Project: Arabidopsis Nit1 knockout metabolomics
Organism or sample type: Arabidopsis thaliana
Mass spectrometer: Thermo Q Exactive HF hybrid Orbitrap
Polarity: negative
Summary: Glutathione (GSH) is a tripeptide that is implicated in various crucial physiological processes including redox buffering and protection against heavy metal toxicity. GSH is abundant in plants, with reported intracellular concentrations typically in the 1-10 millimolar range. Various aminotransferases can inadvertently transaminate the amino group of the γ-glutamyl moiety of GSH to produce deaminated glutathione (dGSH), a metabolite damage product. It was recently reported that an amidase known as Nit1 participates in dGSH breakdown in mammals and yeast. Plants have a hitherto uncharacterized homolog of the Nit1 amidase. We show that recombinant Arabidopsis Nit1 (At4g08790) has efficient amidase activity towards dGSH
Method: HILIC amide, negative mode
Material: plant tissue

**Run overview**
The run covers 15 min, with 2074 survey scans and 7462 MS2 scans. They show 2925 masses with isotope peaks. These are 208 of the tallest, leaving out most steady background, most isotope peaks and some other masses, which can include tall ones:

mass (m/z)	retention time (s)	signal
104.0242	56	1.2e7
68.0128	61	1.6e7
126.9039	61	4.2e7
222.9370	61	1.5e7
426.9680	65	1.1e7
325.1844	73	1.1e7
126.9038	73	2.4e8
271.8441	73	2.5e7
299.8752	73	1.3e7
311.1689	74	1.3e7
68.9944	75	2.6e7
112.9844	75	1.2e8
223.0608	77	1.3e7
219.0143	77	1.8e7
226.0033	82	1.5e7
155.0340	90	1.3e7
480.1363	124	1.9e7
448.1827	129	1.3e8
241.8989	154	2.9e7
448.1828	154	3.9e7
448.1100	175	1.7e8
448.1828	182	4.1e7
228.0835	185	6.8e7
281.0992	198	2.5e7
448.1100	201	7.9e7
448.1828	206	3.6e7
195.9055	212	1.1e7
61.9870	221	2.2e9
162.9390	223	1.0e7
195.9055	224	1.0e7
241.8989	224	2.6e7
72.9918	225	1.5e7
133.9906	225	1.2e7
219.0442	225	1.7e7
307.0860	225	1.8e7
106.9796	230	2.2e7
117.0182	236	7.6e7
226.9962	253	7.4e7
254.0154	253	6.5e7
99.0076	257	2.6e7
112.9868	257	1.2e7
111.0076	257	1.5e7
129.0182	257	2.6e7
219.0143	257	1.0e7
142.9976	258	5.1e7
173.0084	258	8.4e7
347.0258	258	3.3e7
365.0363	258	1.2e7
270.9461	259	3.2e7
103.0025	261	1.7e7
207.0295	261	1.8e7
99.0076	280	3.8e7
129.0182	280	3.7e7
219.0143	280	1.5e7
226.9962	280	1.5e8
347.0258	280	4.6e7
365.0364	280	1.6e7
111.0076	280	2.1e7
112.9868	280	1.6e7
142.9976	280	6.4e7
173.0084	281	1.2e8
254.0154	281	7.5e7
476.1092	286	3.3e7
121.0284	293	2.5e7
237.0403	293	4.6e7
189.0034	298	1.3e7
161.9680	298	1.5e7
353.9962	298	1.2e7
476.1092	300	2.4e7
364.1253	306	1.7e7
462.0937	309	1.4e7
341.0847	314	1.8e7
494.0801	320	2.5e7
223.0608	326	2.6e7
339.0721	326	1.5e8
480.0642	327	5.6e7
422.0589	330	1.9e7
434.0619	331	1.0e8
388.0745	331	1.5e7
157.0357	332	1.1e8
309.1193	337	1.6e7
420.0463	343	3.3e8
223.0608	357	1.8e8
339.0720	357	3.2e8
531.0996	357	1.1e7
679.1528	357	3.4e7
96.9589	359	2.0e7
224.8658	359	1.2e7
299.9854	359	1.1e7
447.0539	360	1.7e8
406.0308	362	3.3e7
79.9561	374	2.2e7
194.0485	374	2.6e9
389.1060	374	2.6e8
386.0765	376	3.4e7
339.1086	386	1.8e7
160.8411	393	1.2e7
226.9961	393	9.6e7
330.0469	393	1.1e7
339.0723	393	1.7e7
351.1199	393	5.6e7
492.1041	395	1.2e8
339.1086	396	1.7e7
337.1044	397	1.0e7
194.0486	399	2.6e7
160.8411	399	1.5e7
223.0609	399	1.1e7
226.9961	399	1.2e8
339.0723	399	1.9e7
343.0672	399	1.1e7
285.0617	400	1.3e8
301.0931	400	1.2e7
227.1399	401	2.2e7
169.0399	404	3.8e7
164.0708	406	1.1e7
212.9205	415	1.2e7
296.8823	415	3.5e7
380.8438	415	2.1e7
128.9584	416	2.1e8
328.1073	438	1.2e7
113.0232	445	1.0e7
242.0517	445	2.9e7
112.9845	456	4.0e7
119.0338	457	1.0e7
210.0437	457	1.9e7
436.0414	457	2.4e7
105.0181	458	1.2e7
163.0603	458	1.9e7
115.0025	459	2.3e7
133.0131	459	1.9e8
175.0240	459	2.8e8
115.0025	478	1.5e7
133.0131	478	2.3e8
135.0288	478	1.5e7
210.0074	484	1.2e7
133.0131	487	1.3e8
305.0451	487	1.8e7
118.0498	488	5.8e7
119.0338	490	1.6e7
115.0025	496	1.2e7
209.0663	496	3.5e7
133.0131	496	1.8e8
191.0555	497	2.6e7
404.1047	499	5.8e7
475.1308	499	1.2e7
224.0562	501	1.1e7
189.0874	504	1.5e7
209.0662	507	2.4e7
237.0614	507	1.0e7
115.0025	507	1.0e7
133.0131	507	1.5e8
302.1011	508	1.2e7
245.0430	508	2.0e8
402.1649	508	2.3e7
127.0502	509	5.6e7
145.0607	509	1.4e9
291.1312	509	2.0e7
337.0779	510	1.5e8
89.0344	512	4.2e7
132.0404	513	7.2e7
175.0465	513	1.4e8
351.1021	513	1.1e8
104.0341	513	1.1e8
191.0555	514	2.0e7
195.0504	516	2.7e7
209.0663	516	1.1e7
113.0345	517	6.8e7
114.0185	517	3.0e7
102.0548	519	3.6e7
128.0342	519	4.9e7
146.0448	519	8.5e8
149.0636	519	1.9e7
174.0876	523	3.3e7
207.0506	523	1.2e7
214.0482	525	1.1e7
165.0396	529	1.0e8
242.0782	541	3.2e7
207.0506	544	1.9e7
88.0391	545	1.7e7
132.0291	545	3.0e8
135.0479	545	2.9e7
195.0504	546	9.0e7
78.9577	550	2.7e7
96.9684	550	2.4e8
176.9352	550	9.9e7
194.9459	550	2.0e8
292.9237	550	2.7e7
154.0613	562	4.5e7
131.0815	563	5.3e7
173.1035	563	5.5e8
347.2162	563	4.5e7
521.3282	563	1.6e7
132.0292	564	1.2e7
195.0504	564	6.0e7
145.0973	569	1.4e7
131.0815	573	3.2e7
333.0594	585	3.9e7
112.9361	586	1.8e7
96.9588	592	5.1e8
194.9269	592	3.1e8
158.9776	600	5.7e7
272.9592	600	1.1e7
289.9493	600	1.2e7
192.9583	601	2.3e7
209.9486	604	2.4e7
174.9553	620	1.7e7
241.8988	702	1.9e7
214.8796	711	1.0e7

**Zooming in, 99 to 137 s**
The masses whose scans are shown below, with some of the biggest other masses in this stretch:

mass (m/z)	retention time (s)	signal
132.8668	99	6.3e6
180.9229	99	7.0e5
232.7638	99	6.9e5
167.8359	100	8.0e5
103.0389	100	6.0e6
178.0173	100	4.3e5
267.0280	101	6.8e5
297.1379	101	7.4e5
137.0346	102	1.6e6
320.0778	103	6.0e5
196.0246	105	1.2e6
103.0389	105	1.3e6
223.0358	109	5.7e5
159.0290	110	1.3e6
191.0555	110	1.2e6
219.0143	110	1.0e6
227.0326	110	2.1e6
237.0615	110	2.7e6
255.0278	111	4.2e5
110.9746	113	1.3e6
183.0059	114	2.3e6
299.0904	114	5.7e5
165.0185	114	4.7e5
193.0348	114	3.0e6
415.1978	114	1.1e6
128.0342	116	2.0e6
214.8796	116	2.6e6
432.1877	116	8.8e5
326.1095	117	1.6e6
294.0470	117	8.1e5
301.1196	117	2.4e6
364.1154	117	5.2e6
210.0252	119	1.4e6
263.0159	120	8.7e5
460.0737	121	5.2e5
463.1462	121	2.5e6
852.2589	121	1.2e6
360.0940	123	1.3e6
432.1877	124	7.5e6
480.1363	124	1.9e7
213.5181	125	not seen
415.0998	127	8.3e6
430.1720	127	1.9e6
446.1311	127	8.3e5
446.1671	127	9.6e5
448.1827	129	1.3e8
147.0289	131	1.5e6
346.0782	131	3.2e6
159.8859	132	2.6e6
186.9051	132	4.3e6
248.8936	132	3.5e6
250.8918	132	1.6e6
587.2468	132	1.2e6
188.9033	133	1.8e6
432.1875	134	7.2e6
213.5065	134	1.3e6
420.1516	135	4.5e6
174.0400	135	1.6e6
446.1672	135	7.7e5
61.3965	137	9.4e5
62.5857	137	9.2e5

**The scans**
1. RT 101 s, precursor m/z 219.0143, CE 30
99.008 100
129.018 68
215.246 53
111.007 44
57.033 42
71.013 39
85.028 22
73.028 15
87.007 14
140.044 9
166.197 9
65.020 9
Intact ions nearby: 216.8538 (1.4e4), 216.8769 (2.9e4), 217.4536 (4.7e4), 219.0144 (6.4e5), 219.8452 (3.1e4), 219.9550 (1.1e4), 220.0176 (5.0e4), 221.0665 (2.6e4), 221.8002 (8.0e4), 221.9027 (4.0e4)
Composition C7H7O8-; not identified further.
Peaks: 57.033: C3H5O-; 71.013: C3H3O2-; 73.028: C3H5O2-; 85.028: C4H5O2-; 87.007: C3H3O3-; 99.008: C4H3O3-; 111.007: C5H3O3-; 129.018: C5H5O4-

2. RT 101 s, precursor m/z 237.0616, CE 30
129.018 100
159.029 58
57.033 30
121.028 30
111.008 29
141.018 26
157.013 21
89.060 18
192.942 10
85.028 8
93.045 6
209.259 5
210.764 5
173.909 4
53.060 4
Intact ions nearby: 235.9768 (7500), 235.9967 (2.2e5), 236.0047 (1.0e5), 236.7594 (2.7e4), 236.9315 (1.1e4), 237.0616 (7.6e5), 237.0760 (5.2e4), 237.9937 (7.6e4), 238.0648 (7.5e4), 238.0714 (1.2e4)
Composition C8H13O8-; not identified further.
Peaks: 57.033: C3H5O-; 85.028: C4H5O2-; 89.060: C4H9O2-; 111.008: C5H3O3-; 121.028: C7H5O2-; 129.018: C5H5O4-; 141.018: C6H5O4-; 157.013: C6H5O5-; 159.029: C6H7O5-

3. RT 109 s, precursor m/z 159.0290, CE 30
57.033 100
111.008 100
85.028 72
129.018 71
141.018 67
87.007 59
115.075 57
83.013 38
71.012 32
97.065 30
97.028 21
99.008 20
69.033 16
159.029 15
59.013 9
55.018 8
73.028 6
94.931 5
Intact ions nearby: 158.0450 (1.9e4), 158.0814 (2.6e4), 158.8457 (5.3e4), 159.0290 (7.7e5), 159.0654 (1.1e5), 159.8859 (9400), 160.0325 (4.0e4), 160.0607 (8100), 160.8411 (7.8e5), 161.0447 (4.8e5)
Elutes with scan 2, whose fragments include this mass, so it may be a piece broken off in the ion source. Without that clue: Tentative composition C6H7O5-.
Peaks: 55.018: C3H3O-; 57.033: C3H5O-; 59.013: C2H3O2-; 69.033: C4H5O-; 71.012: C3H3O2-; 73.028: C3H5O2-; 83.013: C4H3O2-; 85.028: C4H5O2-; 87.007: C3H3O3-; 97.028: C5H5O2-; 99.008: C4H3O3-; 111.008: C5H3O3-; 129.018: C5H5O4-; 141.018: C6H5O4-; 159.029: C6H7O5- (precursor)

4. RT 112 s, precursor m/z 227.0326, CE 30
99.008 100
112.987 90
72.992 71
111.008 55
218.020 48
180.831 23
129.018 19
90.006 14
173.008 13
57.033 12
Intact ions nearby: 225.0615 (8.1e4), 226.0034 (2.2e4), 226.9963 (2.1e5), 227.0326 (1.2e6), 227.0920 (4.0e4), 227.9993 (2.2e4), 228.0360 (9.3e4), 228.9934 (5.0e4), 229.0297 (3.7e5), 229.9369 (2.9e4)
Comes out with scan 2, and the two masses fit one molecule, C7H12O6, as [M+HCOO]- there and [M+Cl]- here. The ion is then C7H12ClO6-.
Peaks: 57.033: C3H5O-; 72.992: C2HO3-; 99.008: C4H3O3-; 111.008: C5H3O3-; 112.987: C4HO4-; 129.018: C5H5O4-

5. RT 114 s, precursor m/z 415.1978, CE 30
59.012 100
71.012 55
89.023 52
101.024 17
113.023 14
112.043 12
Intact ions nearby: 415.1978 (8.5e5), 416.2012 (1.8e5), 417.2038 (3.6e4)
Composition C20H31O9-; not identified further.
Peaks: 59.012: C2H3O2-; 71.012: C3H3O2-; 89.023: C3H5O3-; 101.024: C4H5O3-; 113.023: C5H5O3-

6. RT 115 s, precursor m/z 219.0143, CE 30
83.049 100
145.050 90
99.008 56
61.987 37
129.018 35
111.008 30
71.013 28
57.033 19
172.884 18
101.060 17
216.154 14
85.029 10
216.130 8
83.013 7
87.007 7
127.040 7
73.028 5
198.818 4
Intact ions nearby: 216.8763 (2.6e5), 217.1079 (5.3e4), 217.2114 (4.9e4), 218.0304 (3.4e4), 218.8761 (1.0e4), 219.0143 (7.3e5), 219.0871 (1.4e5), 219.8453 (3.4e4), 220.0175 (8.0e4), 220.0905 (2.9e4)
Tentative composition C7H7O8-.
Peaks: 57.033: C3H5O-; 71.013: C3H3O2-; 73.028: C3H5O2-; 83.013: C4H3O2-; 85.029: C4H5O2-; 87.007: C3H3O3-; 99.008: C4H3O3-; 111.008: C5H3O3-; 129.018: C5H5O4-

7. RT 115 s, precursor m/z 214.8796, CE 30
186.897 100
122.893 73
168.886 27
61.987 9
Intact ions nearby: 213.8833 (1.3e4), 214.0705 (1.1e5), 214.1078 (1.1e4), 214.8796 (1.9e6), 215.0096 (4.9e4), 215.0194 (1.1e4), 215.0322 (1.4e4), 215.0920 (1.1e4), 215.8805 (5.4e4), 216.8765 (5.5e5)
Reads as inorganic or metal-containing ion.

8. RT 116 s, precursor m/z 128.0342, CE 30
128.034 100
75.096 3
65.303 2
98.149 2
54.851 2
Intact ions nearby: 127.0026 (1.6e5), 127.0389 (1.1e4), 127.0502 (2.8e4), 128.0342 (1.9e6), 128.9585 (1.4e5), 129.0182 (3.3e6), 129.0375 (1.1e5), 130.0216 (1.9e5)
Tentative composition C5H6NO3-. This scan alone may not settle the call.

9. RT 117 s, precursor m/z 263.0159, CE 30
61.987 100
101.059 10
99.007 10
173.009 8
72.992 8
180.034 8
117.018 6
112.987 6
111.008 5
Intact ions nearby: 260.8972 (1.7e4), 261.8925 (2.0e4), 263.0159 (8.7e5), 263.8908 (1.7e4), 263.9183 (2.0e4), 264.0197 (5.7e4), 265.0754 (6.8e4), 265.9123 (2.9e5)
Tentative composition C7H7N2O9-.
Peaks: 72.992: C2HO3-; 99.007: C4H3O3-; 111.008: C5H3O3-; 112.987: C4HO4-; 117.018: C4H5O4-; 173.009: C6H5O6-

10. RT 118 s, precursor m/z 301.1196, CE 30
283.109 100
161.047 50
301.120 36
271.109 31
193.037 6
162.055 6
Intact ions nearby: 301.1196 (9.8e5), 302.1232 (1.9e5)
Tentative composition C16H17N2O4-.

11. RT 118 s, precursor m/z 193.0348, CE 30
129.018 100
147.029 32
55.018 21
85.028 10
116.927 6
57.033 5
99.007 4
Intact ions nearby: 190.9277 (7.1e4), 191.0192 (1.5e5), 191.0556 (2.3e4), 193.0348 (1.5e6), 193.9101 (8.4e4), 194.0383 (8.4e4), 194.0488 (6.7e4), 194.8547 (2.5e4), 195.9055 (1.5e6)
Composition C6H9O7-; not identified further.
Peaks: 55.018: C3H3O-; 57.033: C3H5O-; 85.028: C4H5O2-; 99.007: C4H3O3-; 129.018: C5H5O4-; 147.029: C5H7O5-

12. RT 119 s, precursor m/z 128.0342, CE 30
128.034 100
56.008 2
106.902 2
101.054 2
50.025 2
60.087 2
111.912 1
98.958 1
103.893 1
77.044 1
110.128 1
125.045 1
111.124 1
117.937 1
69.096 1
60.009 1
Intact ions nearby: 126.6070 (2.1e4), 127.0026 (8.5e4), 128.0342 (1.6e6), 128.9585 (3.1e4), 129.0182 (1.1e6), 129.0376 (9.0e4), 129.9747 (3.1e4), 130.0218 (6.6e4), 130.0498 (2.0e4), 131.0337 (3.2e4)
Composition C5H6NO3-; not identified further. This scan alone may not settle the call.

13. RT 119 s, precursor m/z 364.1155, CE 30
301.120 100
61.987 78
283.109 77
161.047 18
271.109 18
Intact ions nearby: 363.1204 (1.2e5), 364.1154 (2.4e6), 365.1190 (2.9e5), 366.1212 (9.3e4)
Formula candidates: C14H23NO8P-, score 0.43.

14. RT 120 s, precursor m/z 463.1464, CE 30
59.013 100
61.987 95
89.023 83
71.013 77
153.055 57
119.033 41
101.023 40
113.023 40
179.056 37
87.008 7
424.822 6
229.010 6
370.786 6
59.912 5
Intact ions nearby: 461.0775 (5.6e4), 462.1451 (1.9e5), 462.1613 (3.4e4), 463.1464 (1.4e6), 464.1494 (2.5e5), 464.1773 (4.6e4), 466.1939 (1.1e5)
Composition C19H27O13-; not identified further.
Peaks: 59.013: C2H3O2-; 71.013: C3H3O2-; 87.008: C3H3O3-; 89.023: C3H5O3-; 101.023: C4H5O3-; 113.023: C5H5O3-; 119.033: C4H7O4-; 153.055: C8H9O3-; 179.056: C6H11O6-

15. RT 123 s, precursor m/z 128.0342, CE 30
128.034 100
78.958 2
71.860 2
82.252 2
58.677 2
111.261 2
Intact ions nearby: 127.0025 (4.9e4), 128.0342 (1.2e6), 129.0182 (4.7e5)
Tentative composition C5H6NO3-. This scan alone may not settle the call.

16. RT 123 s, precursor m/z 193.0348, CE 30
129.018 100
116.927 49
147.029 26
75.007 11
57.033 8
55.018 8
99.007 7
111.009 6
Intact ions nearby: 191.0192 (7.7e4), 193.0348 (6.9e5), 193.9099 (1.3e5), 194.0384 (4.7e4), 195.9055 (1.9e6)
Composition C6H9O7-; not identified further.
Peaks: 55.018: C3H3O-; 57.033: C3H5O-; 75.007: C2H3O3-; 99.007: C4H3O3-; 111.009: C5H3O3-; 129.018: C5H5O4-; 147.029: C5H7O5-

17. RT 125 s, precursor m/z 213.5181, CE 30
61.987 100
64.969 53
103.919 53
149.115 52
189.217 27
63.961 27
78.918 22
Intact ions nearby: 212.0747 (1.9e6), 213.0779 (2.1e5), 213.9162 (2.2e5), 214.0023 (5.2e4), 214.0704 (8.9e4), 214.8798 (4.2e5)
Reads as inorganic or metal-containing ion.

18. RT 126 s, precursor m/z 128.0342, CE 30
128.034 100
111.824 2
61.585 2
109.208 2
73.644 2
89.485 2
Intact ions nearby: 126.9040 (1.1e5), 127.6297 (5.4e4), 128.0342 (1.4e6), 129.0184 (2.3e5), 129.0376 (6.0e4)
Tentative composition C5H6NO3-. This scan alone may not settle the call.

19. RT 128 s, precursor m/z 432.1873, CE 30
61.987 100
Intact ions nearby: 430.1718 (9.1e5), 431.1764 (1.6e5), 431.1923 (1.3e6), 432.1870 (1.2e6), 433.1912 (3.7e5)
Tentative composition C19H30NO10-. This scan alone may not settle the call.

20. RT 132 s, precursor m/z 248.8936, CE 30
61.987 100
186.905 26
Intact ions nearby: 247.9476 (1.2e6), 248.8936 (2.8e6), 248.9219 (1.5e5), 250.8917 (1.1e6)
Reads as inorganic or metal-containing ion.

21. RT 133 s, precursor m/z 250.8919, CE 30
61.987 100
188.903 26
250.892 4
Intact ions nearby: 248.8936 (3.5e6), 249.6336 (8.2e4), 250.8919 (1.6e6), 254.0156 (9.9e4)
Reads as inorganic or metal-containing ion.

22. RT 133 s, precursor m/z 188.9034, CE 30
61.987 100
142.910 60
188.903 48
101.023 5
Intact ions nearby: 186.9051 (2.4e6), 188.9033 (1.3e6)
Reads as inorganic or metal-containing ion.

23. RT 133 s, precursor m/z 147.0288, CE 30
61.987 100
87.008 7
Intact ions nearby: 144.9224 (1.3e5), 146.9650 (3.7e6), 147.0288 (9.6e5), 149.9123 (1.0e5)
Tentative composition C5H7O5-. Another ion of the same compound would help confirm this. Some main peaks are unassigned, so the spectrum may be mixed. The spectrum may be mixed.

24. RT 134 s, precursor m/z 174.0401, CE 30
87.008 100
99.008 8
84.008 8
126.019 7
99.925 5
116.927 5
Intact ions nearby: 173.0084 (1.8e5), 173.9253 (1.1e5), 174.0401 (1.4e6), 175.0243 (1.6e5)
Tentative composition C6H8NO5-.
Peaks: 84.008: C3H2NO2-; 87.008: C3H3O3-; 99.008: C4H3O3-; 126.019: C5H4NO3-

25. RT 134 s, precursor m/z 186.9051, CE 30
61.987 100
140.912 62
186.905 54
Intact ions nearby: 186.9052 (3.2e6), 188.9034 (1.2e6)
Reads as inorganic or metal-containing ion.

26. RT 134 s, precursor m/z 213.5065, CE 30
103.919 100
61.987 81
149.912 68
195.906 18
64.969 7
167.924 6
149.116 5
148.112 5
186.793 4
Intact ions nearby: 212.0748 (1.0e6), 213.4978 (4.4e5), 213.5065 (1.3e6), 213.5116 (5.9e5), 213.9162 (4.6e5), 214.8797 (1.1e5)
Reads as inorganic or metal-containing ion. The spectrum may be mixed.

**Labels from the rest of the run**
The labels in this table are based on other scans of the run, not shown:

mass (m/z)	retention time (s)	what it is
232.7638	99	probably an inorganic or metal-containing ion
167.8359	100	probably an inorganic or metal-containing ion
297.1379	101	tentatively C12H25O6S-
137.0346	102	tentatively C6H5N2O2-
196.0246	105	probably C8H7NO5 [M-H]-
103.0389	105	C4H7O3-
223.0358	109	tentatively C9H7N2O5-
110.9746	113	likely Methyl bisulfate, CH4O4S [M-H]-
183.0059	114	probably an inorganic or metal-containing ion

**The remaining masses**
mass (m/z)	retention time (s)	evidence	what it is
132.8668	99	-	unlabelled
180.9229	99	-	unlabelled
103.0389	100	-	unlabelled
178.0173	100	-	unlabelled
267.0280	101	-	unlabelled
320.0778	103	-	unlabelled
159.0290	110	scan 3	tentatively C6H7O5-
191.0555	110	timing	probably [M-H]- of the molecule that gives 227.0326 (C7H12O6)
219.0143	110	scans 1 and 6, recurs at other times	C7H7O8- (perhaps background, or a peak's tail)
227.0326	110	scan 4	probably C7H12O6 [M+Cl]-
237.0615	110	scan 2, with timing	probably [M+HCOO]- of the molecule that gives 227.0326 (C7H12O6)
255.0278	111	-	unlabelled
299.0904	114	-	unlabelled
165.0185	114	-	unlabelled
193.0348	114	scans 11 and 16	C6H9O7-
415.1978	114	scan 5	C20H31O9-
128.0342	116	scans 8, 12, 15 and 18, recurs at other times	tentatively C5H6NO3- (perhaps background, or a peak's tail)
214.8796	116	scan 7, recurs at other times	probably an inorganic or metal-containing ion (perhaps background, or a peak's tail)
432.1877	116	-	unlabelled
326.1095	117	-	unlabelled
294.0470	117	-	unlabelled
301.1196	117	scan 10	tentatively C16H17N2O4-
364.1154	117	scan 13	unlabelled
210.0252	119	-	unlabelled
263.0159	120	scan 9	tentatively C7H7N2O9-
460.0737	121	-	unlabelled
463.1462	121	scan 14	C19H27O13-
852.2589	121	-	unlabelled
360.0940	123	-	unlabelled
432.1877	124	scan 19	tentatively C19H30NO10-
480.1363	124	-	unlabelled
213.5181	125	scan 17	probably an inorganic or metal-containing ion (not in the survey scan, so doubtful)
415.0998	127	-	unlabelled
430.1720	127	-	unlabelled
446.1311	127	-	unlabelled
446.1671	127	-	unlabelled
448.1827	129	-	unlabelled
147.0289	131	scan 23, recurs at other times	tentatively C5H7O5- (the spectrum may be mixed) (perhaps background, or a peak's tail)
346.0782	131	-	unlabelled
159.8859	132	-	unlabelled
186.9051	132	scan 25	probably an inorganic or metal-containing ion
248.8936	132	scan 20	probably an inorganic or metal-containing ion
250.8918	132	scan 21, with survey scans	probably an isotope peak of 248.8936
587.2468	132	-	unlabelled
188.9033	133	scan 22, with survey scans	probably an isotope peak of 186.9051
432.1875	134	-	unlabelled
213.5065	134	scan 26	probably an inorganic or metal-containing ion
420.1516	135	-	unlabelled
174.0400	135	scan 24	tentatively C6H8NO5-
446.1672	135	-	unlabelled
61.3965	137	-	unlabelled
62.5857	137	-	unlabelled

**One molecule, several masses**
- At 110 s, 3 masses probably come from one molecule, C7H12O6: 227.0326 [M+Cl]-, 191.0555 [M-H]- and 237.0615 [M+HCOO]-.